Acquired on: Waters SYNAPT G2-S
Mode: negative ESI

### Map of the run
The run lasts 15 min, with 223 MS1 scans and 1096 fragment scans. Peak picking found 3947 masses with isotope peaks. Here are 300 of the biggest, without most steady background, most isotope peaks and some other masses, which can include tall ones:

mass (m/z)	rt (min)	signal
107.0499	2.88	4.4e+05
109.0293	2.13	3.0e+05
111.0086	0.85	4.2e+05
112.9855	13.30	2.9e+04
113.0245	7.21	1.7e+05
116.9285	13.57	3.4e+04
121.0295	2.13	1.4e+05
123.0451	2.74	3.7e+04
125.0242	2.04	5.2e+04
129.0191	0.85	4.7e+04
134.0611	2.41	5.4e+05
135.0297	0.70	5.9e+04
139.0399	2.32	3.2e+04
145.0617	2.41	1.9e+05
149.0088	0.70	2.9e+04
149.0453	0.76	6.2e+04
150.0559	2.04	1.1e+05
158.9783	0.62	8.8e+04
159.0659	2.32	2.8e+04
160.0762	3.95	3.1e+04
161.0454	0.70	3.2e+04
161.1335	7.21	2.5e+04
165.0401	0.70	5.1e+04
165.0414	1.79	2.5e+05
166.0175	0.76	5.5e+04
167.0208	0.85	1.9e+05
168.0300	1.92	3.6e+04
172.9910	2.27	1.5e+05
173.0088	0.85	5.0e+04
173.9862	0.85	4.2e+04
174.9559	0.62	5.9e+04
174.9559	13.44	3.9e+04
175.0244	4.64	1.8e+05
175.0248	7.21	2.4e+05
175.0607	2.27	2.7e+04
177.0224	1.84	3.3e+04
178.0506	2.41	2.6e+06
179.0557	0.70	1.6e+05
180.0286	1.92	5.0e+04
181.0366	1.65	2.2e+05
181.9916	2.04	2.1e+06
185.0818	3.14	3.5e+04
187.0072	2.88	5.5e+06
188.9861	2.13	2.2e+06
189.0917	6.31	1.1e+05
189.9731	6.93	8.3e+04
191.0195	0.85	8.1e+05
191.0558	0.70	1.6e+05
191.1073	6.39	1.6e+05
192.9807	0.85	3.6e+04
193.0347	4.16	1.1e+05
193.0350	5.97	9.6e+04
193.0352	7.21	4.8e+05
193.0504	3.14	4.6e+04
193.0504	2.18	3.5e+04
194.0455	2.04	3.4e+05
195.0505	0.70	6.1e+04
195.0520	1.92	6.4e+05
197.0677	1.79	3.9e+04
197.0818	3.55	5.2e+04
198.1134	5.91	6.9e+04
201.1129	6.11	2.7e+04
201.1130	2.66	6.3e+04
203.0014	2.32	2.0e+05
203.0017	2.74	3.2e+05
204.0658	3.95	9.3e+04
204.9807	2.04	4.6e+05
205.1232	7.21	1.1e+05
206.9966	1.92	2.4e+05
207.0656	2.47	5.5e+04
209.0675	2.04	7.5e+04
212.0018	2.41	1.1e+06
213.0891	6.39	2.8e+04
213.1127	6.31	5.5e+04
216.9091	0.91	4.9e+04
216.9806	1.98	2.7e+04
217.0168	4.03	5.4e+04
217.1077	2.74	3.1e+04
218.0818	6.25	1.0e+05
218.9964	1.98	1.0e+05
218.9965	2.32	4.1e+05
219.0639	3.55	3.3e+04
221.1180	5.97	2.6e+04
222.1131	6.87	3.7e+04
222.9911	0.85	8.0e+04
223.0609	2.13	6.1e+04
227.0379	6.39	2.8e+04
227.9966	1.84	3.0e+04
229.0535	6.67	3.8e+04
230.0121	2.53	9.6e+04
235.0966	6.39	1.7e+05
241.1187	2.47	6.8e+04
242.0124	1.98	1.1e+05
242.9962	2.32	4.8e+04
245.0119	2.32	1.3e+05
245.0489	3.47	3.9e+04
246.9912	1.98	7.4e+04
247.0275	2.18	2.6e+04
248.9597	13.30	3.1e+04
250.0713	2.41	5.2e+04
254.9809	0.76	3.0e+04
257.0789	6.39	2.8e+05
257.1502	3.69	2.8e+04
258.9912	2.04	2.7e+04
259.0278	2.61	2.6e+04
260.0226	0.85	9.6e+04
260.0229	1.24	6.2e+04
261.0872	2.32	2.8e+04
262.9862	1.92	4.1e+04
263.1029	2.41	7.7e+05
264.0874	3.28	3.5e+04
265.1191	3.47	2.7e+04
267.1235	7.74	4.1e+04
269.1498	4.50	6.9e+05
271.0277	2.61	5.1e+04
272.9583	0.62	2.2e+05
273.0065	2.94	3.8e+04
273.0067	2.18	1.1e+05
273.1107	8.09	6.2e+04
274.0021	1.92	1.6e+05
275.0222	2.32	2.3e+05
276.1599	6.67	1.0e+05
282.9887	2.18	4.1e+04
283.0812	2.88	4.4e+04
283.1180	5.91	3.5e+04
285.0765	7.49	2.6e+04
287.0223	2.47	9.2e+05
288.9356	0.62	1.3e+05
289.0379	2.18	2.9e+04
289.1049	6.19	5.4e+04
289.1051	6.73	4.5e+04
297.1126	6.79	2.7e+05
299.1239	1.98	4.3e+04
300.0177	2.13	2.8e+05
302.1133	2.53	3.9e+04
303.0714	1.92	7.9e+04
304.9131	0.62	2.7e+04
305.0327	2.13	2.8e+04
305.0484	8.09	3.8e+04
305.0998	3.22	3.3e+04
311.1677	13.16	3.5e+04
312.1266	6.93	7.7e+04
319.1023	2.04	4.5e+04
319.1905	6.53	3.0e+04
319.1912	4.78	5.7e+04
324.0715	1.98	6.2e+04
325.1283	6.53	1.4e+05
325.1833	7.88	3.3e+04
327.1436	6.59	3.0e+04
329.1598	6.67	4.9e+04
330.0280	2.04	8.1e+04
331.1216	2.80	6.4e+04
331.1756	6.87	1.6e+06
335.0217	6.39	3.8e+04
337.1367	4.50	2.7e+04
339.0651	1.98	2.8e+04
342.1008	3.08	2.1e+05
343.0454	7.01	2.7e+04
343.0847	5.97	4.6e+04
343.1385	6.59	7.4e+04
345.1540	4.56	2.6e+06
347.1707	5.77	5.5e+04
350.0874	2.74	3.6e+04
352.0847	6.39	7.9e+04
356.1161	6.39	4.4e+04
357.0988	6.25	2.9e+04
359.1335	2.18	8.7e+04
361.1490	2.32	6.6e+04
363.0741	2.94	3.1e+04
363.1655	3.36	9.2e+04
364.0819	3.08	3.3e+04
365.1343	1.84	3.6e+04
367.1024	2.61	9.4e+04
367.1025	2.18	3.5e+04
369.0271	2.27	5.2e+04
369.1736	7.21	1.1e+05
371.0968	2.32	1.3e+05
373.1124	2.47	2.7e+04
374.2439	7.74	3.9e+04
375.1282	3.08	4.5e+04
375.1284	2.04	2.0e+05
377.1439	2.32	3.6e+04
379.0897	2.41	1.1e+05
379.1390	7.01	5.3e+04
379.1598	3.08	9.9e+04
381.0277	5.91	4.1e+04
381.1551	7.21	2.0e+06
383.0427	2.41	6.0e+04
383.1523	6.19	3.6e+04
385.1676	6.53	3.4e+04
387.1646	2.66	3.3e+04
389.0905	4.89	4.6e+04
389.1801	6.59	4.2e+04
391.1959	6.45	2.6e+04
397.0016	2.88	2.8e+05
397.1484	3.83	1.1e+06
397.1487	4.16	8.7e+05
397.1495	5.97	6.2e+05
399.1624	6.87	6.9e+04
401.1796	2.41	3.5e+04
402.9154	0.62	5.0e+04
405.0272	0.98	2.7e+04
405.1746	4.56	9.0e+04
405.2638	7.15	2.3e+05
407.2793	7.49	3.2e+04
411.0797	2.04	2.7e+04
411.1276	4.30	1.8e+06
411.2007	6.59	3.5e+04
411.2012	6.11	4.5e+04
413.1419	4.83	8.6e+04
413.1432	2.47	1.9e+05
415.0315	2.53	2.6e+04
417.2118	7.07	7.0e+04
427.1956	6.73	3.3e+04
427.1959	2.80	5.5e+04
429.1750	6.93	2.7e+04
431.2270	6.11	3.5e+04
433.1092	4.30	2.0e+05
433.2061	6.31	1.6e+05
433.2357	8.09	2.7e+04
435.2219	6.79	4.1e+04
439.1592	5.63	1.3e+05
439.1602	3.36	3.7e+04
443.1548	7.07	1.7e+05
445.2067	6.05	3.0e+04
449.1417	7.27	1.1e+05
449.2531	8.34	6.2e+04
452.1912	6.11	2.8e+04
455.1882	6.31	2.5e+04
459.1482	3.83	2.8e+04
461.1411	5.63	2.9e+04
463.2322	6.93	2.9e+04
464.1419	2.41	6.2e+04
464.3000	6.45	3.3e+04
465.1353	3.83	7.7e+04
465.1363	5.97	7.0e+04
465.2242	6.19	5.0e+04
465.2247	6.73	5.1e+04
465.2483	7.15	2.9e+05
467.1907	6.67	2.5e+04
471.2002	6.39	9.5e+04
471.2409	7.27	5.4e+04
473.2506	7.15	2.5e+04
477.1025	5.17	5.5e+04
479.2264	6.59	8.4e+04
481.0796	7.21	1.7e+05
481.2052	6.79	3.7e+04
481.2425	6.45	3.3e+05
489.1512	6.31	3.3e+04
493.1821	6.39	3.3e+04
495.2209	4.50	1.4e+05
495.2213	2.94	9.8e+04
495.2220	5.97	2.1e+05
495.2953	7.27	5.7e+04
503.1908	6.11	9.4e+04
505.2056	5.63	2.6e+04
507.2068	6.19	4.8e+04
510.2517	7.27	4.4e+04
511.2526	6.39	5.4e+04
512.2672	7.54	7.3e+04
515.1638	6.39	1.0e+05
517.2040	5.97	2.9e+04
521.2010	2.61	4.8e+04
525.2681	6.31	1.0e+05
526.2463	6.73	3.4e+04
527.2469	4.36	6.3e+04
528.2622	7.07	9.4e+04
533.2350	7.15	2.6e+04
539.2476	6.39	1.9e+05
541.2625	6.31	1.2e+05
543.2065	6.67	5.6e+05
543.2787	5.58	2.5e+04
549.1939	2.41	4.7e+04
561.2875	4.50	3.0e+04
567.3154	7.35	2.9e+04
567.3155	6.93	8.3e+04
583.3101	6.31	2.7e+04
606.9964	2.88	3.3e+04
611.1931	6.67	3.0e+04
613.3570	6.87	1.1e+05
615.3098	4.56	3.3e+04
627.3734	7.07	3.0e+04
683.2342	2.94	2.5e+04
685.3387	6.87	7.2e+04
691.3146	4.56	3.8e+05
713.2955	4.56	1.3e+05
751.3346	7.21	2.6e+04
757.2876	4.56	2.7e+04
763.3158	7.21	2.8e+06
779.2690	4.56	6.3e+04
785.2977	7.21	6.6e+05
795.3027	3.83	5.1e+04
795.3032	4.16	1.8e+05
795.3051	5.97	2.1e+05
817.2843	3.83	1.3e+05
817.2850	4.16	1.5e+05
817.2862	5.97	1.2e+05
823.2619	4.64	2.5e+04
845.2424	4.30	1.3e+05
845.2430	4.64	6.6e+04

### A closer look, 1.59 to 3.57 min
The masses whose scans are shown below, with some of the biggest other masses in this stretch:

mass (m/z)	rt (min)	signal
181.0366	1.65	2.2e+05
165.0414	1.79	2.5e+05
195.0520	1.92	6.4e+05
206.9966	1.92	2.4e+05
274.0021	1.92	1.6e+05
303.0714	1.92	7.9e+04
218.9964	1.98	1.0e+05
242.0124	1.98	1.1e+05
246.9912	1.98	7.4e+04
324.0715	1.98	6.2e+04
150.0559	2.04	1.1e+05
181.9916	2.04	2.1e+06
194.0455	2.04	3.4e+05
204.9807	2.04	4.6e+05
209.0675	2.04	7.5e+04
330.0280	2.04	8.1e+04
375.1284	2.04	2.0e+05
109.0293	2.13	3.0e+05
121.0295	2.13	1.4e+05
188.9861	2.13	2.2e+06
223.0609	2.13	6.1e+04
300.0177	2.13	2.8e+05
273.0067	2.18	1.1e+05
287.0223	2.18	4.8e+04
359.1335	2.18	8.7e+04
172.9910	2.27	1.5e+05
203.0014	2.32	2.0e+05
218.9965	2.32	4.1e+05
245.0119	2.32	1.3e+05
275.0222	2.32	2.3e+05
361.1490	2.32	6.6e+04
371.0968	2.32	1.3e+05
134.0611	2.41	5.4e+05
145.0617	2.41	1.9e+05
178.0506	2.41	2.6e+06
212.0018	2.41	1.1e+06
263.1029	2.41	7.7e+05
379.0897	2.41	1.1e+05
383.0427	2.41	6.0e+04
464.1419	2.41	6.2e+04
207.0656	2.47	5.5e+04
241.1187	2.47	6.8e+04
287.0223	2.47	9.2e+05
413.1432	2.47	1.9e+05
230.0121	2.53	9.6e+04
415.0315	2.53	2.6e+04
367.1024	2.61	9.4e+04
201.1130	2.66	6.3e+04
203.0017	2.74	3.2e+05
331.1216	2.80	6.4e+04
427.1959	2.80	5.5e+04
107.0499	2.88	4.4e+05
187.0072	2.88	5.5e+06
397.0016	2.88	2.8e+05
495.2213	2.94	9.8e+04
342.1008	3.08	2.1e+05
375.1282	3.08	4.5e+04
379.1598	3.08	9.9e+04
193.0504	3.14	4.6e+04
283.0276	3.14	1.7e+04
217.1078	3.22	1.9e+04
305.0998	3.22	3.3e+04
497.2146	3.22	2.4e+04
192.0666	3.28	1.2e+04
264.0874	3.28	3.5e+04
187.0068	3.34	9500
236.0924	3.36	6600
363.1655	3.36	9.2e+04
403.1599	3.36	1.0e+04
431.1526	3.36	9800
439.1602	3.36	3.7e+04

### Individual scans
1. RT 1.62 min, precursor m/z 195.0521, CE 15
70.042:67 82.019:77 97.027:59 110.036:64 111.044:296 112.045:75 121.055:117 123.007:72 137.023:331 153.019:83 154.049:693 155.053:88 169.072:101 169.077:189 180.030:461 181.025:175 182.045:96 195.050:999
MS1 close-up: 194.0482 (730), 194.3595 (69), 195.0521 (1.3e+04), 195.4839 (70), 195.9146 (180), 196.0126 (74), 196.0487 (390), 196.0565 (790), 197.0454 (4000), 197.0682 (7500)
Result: Tentative formulas, best first: C7H7N4O3- 0.81. Top candidate: [M-H]- of C7H8N4O3. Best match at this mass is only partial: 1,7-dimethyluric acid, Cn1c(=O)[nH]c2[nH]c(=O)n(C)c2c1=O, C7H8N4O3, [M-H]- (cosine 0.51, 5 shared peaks).

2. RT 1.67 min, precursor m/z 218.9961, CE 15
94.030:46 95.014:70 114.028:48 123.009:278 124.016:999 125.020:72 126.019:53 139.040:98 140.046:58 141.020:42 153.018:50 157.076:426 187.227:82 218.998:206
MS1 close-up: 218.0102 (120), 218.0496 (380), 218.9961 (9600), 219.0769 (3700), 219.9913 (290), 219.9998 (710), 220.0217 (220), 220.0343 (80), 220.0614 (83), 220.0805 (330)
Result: Likely formula C7H8O6S ([M-H]-, ion C7H7O6S-). Estimated probability 0.81. Class: Organic sulfuric acids and derivatives. This scan alone may not settle the call.
Chance of each structure for C7H8O6S [M-H]-: Methylpyrogallol sulfate 1, COc1cccc(O)c1OS(=O)(=O)O (4%); Methylpyrogallol sulfate 2, COc1cccc(OS(=O)(=O)O)c1O (4%); 2-methylpyrogallol sulfate, COc1c(O)cccc1OS(=O)(=O)O (4%); not listed (88%)
Annotated peaks: 218.998 C7H7O6S- (precursor); 141.020 C6H5O4- loss of CH2O2S; 139.040 C7H7O3- loss of SO3; 95.014 C5H3O2-

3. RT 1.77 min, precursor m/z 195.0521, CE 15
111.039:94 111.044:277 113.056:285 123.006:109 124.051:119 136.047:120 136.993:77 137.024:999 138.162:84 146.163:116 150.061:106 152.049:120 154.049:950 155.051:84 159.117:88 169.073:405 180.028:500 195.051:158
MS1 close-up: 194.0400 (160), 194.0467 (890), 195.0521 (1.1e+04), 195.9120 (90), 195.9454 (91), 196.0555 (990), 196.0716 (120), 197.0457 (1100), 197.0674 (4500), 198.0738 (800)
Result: Composition C7H7N4O3-; not identified further. This scan alone may not settle the call.

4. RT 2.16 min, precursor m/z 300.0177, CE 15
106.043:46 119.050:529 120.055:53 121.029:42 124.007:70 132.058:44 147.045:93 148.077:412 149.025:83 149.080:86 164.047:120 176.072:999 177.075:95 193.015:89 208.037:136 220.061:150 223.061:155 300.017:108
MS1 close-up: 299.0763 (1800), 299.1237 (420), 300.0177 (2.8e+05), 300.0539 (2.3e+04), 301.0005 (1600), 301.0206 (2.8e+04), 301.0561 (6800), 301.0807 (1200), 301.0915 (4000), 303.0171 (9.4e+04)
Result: Likely formula C11H11NO7S ([M-H]-, ion C11H10NO7S-). Estimated probability 1.00. Class: Carboxylic acids and derivatives.
Chance of each structure for C11H11NO7S [M-H]-: 2-[[(E)-3-(3-sulfooxyphenyl)prop-2-enoyl]amino]acetic acid, O=C(O)CNC(=O)C=Cc1cccc(OS(=O)(=O)O)c1 (21%); C=C(C(=O)NCC(=O)O)c1ccc(OS(=O)(=O)O)cc1 (in silico) (3%); not listed (76%)
Annotated peaks: 300.017 C11H10NO7S- (precursor); 220.061 C11H10NO4- loss of SO3; 193.015 C9H5O5-; 176.072 C10H10NO2-; 149.025 C8H5O3-; 148.077 C9H10NO-; 147.045 C9H7O2-; 121.029 C7H5O2-; 119.050 C8H7O-

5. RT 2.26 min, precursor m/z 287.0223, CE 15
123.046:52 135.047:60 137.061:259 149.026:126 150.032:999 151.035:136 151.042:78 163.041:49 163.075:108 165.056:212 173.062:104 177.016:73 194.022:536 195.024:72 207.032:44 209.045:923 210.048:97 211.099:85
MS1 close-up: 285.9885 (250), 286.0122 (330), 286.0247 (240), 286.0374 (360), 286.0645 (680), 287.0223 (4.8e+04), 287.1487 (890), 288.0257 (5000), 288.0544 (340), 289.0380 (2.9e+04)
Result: Tentative composition C11H11O7S-. Estimated probability 0.84.
Annotated peaks: 209.045 C10H9O5- loss of CH2O2S; 165.056 C9H9O3-; 163.075 C10H11O2-; 163.041 C9H7O3-; 137.061 C8H9O2-; 123.046 C7H7O2-

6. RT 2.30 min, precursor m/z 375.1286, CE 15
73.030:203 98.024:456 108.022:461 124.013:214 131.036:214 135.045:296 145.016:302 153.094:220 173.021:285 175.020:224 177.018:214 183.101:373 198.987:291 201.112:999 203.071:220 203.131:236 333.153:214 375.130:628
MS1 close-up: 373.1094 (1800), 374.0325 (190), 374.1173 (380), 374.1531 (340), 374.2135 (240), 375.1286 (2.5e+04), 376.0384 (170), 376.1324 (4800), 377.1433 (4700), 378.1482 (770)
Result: Tentative composition C16H23O10-. This scan alone may not settle the call.

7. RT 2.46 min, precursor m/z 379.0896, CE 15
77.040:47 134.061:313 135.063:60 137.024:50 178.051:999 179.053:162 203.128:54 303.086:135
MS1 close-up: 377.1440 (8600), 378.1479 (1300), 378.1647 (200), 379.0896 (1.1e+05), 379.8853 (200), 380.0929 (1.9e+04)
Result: Likely formula C18H15F3N2O4 ([M-H]-, ion C18H14F3N2O4-). Estimated probability 0.95. Class: Benzene and substituted derivatives.
Annotated peaks: 178.051 C9H8NO3-; 137.024 C7H5O3-; 134.061 C8H8NO-

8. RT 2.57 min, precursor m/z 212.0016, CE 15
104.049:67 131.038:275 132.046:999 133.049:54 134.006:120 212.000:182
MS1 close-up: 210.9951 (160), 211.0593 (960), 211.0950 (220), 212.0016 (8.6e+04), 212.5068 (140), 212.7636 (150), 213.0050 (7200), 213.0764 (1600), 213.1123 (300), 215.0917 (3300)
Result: Tentatively Indoxyl sulfate, O=S(=O)(O)Oc1c[nH]c2ccccc12 (C8H7NO4S, [M-H]-). Estimated probability 0.55.
Chance of each structure for C8H7NO4S [M-H]-: Indoxyl sulfate, O=S(=O)(O)Oc1c[nH]c2ccccc12 (55%); not listed (45%)
Annotated peaks: 212.000 C8H6NO4S- (precursor); 134.006 C7H4NS- loss of CH2O4; 132.046 C8H6NO- loss of SO3

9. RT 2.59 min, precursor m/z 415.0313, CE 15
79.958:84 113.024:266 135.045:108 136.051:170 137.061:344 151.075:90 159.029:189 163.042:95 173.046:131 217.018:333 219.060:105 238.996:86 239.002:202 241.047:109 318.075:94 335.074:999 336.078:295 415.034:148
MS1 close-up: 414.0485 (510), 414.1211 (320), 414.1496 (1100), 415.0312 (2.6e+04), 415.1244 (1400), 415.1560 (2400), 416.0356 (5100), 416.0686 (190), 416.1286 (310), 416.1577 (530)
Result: Likely formula C14H18O11S ([M+Na-2H]-, ion C14H16NaO11S-). This ion alone may not settle the call. Estimated probability 0.92.
Annotated peaks: 415.034 C14H16NaO11S- (precursor); 335.074 C14H16NaO8- loss of SO3; 241.047 C12H10NaO4-; 217.018 C8H9O5S-; 173.046 C7H9O5-; 163.042 C6H11O3S-; 151.075 C7H12NaO2-; 137.061 C8H9O2-; 135.045 C8H7O2-; 113.024 C5H5O3-

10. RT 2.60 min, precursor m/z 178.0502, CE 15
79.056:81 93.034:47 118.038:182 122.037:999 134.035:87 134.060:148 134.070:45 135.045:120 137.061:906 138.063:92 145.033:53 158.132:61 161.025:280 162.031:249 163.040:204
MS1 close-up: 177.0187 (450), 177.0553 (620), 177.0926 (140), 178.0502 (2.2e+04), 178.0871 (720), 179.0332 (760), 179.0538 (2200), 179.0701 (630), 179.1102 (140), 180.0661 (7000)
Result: Composition C9H8NO3-; not identified further. This scan alone may not settle the call. Estimated probability 0.95.
Annotated peaks: 161.025 C9H5O3- loss of NH3; 135.045 C8H7O2- loss of HNCO; 134.060 C8H8NO- loss of CO2; 93.034 C6H5O- loss of C3H3NO2; 79.056 C6H7- loss of C3HNO3

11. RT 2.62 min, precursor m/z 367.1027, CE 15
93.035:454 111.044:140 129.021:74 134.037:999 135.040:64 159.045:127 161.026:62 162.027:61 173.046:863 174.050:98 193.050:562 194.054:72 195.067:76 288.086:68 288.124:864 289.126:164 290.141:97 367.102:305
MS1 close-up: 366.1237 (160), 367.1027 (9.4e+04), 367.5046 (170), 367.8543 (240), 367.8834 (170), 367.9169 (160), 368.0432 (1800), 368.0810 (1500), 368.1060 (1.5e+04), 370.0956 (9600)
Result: Composition C17H19O9-; not identified further. Estimated probability 1.00. Class: Organooxygen compounds.
Annotated peaks: 367.102 C17H19O9- (precursor); 195.067 C10H11O4-; 193.050 C10H9O4-; 173.046 C7H9O5-; 161.026 C9H5O3-; 159.045 C10H7O2-; 129.021 C5H5O4-; 93.035 C6H5O-

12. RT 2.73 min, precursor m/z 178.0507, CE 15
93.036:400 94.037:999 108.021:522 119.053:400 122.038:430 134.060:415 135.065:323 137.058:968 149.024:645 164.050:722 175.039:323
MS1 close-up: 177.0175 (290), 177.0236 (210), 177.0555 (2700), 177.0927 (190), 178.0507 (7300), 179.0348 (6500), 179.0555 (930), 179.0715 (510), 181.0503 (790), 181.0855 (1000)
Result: Tentative composition C9H8NO3-. Much of the strong signal is not assigned to this ion.

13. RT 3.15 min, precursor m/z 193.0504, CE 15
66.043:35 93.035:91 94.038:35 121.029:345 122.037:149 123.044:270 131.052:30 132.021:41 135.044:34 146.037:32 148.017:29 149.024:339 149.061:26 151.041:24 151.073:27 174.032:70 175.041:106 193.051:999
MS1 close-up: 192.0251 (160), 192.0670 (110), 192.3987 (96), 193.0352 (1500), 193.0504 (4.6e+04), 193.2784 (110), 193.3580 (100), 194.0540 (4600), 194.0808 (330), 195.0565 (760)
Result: Composition C10H9O4-; not identified further. Estimated probability 1.00.
Annotated peaks: 193.051 C10H9O4- (precursor); 175.041 C10H7O3- loss of H2O; 151.041 C8H7O3- loss of C2H2O; 149.061 C9H9O2- loss of CO2; 149.024 C8H5O3- loss of C2H4O; 135.044 C8H7O2- loss of C2H2O2; 123.044 C7H7O2- loss of C3H2O2; 121.029 C7H5O2- loss of C3H4O2; 93.035 C6H5O-

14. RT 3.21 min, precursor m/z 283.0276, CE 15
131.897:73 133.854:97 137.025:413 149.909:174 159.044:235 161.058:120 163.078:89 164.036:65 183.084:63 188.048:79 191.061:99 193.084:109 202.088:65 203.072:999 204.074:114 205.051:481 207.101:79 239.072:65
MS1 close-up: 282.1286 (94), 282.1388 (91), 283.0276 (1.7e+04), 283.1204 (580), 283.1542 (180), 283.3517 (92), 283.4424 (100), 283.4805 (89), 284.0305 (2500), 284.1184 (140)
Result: Tentative composition C12H11O6S-. Estimated probability 0.63.
Annotated peaks: 205.051 C11H9O4- loss of CH2O2S; 203.072 C12H11O3- loss of SO3; 163.078 C10H11O2-; 159.044 C10H7O2-; 137.025 C7H5O3-

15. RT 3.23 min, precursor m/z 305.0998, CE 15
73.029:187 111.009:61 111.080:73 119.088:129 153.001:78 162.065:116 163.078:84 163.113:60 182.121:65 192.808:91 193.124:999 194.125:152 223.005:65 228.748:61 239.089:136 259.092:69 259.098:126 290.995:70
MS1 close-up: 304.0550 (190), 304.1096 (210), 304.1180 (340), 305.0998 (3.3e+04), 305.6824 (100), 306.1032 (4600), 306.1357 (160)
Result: Formula: undetermined. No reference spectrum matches.

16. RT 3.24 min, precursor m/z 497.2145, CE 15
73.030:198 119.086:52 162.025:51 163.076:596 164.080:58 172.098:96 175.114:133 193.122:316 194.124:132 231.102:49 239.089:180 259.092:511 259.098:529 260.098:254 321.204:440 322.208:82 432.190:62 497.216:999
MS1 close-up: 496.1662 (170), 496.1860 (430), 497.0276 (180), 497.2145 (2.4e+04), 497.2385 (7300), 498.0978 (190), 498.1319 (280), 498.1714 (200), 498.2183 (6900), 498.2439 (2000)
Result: Formula: undetermined. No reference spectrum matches.

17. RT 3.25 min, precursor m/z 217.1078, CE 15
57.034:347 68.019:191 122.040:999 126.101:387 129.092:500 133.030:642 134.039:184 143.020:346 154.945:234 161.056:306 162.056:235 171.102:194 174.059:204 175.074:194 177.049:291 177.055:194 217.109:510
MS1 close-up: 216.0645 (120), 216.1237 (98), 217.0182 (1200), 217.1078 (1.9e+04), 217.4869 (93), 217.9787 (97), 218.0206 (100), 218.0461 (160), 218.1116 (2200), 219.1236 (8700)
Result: Composition C10H17O5-; not identified further. This scan alone may not settle the call. Much of the strong signal is not assigned to this ion.

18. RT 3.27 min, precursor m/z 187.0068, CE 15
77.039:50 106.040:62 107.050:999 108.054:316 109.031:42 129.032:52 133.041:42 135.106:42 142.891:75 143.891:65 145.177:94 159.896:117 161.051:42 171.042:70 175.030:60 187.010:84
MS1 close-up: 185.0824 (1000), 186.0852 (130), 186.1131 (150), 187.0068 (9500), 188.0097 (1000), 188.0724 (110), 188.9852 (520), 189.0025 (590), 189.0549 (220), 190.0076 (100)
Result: Likely formula C7H8O4S ([M-H]-, ion C7H7O4S-). Estimated probability 0.79.
Chance of each structure for C7H8O4S [M-H]-: p-Cresol sulfate, Cc1ccc(OS(=O)(=O)O)cc1 (16%); not listed (84%)
Annotated peaks: 109.031 C6H5O2- loss of CH2O2S; 107.050 C7H7O- loss of SO3; 77.039 C6H5-

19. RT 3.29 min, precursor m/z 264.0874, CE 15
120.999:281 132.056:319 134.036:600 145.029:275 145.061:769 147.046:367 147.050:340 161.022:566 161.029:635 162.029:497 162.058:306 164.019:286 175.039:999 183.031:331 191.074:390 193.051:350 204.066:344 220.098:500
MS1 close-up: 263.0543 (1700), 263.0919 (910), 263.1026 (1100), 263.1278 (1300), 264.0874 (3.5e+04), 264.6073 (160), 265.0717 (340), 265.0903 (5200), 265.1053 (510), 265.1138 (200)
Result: Tentative composition C13H14NO5-. Much of the strong signal is not assigned to this ion.

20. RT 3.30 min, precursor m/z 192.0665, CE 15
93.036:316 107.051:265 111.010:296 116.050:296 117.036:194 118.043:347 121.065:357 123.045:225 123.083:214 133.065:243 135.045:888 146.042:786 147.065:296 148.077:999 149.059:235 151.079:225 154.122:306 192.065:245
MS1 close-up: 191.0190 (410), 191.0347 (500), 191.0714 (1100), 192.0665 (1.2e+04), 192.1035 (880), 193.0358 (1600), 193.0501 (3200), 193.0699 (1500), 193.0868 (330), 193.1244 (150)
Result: Likely formula C10H11NO3 ([M-H]-, ion C10H10NO3-). Estimated probability 0.81.
Chance of each structure for C10H11NO3 [M-H]-: 5-(2-hydroxy-5-methylphenyl)-1,3-oxazolidin-2-one, Cc1ccc(O)c(C2CNC(=O)O2)c1 (14%); 5-(2-hydroxy-4-methylphenyl)-1,3-oxazolidin-2-one, Cc1ccc(C2CNC(=O)O2)c(O)c1 (8%); 4-(2-hydroxyphenyl)-3-methyl-1,3-oxazolidin-2-one, CN1C(=O)OCC1c1ccccc1O (7%); 3-Methylhippuric acid, Cc1cccc(C(=O)NCC(=O)O)c1 (4%); N-acetyl-alpha-phenylglycine, CC(=O)NC(C(=O)O)c1ccccc1 (3%); not listed (64%)
Annotated peaks: 192.065 C10H10NO3- (precursor); 148.077 C9H10NO- loss of CO2; 135.045 C8H7O2- loss of C2H3NO; 133.065 C9H9O- loss of CHNO2; 123.045 C7H7O2- loss of C3H3NO; 121.065 C8H9O- loss of C2HNO2; 117.036 C8H5O- loss of C2H5NO2; 116.050 C8H6N- loss of C2H4O3; 107.051 C7H7O- loss of C3H3NO2

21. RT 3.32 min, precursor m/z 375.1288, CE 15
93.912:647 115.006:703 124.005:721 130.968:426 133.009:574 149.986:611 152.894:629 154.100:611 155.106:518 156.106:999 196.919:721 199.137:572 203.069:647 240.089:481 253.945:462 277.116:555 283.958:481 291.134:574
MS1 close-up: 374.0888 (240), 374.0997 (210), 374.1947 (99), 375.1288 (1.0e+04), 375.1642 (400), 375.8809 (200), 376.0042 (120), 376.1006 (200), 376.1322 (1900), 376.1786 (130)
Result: Tentative composition C16H23O10-. This scan alone may not settle the call. Much of the strong signal is not assigned to this ion.

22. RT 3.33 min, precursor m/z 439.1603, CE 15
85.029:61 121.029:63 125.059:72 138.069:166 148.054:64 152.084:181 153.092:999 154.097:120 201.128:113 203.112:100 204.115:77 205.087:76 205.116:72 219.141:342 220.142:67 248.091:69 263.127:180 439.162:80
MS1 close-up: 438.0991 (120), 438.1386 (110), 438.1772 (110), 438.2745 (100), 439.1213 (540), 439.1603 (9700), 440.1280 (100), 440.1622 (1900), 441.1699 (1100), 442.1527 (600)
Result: Likely formula C21H28O10 ([M-H]-, ion C21H27O10-). Estimated probability 0.83.
Chance of each structure for C21H28O10 [M-H]-: CC(C=CC1(O)C(C)=CC(=O)CC1(C)C)=CC(=O)OC1OC(C(=O)O)C(O)C(O)C1O (in silico) (15%); not listed (85%)
Annotated peaks: 439.162 C21H27O10- (precursor); 263.127 C15H19O4-; 219.141 C14H19O2-; 205.087 C12H13O3-; 201.128 C14H17O-; 153.092 C9H13O2-; 121.029 C7H5O2-; 85.029 C4H5O2-

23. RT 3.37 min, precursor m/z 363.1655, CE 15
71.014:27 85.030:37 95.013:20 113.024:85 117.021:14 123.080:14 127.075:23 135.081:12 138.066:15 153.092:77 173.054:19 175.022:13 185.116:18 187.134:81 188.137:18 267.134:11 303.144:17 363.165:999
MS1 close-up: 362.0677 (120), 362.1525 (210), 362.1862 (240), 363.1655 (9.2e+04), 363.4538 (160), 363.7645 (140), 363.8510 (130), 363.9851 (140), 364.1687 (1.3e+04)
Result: Composition C16H27O9-; not identified further. Estimated probability 1.00.
Annotated peaks: 363.165 C16H27O9- (precursor); 303.144 C14H23O7- loss of C2H4O2; 187.134 C10H19O3-; 153.092 C9H13O2-; 135.081 C9H11O-; 127.075 C7H11O2-; 123.080 C8H11O-; 113.024 C5H5O3-; 95.013 C5H3O2-; 85.030 C4H5O2-; 71.014 C3H3O2-

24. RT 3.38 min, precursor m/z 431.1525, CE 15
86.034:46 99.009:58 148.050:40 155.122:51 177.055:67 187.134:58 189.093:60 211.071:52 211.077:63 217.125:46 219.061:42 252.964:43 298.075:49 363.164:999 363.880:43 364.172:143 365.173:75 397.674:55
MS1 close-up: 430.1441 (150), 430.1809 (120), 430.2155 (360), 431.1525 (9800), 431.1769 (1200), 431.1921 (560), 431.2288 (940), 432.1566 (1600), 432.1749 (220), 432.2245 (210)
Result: Likely formula C16H28O9 ([M-H+HCOONa]-, ion C17H28NaO11-). This ion alone may not settle the call. Estimated probability 0.74.
Annotated peaks: 217.125 C14H17O2-; 211.077 C14H11O2-; 189.093 C12H13O2-; 187.134 C10H19O3-; 99.009 C4H3O3-

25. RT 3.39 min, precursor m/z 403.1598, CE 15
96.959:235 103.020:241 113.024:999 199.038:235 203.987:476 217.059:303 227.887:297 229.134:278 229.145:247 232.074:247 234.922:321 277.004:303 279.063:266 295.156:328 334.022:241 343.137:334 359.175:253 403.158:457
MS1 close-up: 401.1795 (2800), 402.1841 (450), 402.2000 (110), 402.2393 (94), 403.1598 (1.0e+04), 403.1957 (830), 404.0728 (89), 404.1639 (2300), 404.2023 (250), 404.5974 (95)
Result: Neutral losses: C2H4O2 to 343.137. Formula: undetermined. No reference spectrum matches.

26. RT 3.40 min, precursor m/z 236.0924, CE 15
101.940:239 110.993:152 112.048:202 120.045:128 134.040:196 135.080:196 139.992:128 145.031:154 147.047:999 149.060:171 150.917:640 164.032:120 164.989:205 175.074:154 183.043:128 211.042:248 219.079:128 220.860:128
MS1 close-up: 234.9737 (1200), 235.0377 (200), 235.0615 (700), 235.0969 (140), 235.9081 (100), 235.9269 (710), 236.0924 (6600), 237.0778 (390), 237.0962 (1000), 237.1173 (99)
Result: Tentative composition C12H14NO4-. Much of the strong signal is not assigned to this ion.

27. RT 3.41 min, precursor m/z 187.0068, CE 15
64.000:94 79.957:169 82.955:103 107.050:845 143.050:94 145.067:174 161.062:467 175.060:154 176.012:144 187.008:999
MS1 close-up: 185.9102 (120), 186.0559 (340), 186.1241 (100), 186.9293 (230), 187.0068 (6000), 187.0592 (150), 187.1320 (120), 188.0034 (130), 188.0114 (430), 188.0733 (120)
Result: Tentatively p-Cresol sulfate, Cc1ccc(OS(=O)(=O)O)cc1 (C7H8O4S, [M-H]-).

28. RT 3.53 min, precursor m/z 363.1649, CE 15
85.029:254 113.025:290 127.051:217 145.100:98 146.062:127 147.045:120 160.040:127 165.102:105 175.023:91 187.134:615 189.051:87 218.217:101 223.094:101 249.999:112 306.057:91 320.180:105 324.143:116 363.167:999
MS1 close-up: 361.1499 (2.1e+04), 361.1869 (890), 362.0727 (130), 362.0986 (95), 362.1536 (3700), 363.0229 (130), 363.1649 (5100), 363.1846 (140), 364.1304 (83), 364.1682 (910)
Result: Appears at about the same time as scan 24, and together they fit one molecule, C16H28O9, as [M-H+HCOONa]- there and [M-H]- here. That would make the ion C16H27O9-.

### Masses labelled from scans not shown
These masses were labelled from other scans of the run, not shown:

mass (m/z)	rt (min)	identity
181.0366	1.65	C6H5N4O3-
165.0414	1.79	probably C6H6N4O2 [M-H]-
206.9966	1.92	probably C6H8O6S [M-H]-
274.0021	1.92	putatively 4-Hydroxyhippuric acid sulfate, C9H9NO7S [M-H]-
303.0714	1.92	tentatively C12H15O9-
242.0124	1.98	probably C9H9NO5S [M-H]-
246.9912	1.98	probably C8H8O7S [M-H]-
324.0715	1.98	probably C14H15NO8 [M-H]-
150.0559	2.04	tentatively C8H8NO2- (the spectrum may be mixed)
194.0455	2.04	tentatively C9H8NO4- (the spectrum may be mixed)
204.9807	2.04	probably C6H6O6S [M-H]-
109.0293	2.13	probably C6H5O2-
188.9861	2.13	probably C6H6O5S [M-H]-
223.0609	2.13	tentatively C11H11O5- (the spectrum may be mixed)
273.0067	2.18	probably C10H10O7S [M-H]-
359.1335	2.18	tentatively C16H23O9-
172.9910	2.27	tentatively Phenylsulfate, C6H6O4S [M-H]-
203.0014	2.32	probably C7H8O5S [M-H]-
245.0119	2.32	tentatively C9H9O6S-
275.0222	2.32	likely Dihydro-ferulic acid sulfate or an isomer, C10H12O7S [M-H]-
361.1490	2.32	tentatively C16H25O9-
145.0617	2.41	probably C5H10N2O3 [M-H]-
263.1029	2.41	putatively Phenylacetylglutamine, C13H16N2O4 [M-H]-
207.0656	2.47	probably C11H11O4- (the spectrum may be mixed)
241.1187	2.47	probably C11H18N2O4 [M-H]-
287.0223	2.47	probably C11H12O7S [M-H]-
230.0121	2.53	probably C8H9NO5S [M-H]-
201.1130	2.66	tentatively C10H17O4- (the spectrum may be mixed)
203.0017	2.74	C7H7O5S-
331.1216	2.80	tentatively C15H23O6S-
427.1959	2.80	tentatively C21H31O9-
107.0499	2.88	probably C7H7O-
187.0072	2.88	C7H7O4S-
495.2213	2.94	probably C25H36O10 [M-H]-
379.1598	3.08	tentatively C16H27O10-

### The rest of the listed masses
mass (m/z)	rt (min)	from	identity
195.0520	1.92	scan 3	probably C7H7N4O3-
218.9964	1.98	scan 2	probably C7H8O6S [M-H]-
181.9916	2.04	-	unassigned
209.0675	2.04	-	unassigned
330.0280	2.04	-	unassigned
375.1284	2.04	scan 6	tentatively C16H23O10-
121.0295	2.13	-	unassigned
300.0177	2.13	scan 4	probably C11H11NO7S [M-H]-
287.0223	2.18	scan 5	tentatively C11H11O7S-
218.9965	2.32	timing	probably [M+HCOO]- of the molecule that gives 172.9910 (tentatively Phenylsulfate)
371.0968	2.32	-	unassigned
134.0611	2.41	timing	probably an in-source fragment of the molecule that gives 178.0506 (C9H8NO3-)
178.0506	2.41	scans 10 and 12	probably C9H8NO3-
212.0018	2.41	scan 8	tentatively Indoxyl sulfate, C8H7NO4S [M-H]-
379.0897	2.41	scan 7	probably C18H15F3N2O4 [M-H]-
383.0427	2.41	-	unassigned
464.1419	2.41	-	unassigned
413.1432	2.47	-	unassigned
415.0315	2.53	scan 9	probably C14H18O11S [M+Na-2H]-
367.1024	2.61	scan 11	C17H19O9-
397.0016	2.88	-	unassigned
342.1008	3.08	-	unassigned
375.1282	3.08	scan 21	tentatively C16H23O10- (the spectrum may be mixed)
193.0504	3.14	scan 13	C10H9O4-
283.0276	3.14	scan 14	tentatively C12H11O6S-
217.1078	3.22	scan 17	probably C10H17O5- (the spectrum may be mixed)
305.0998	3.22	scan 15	unassigned
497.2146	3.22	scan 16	unassigned
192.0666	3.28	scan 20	probably C10H11NO3 [M-H]-
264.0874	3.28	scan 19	tentatively C13H14NO5- (the spectrum may be mixed)
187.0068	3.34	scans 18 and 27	tentatively p-Cresol sulfate, C7H8O4S [M-H]-
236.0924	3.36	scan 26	tentatively C12H14NO4- (the spectrum may be mixed)
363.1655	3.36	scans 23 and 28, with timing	probably [M-H]- of the molecule that gives 431.1526 (C16H28O9)
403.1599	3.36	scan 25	unassigned
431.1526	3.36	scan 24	probably C16H28O9 [M-H+HCOONa]-
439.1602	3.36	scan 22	probably C21H28O10 [M-H]-

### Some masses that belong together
- At 2.27 min, 2 masses probably come from one molecule, tentatively Phenylsulfate (C6H6O4S): 172.9910 [M-H]- and 218.9965 [M+HCOO]-.
- At 3.36 min, 2 masses probably come from one molecule, C16H28O9: 431.1526 [M-H+HCOONa]- and 363.1655 [M-H]-.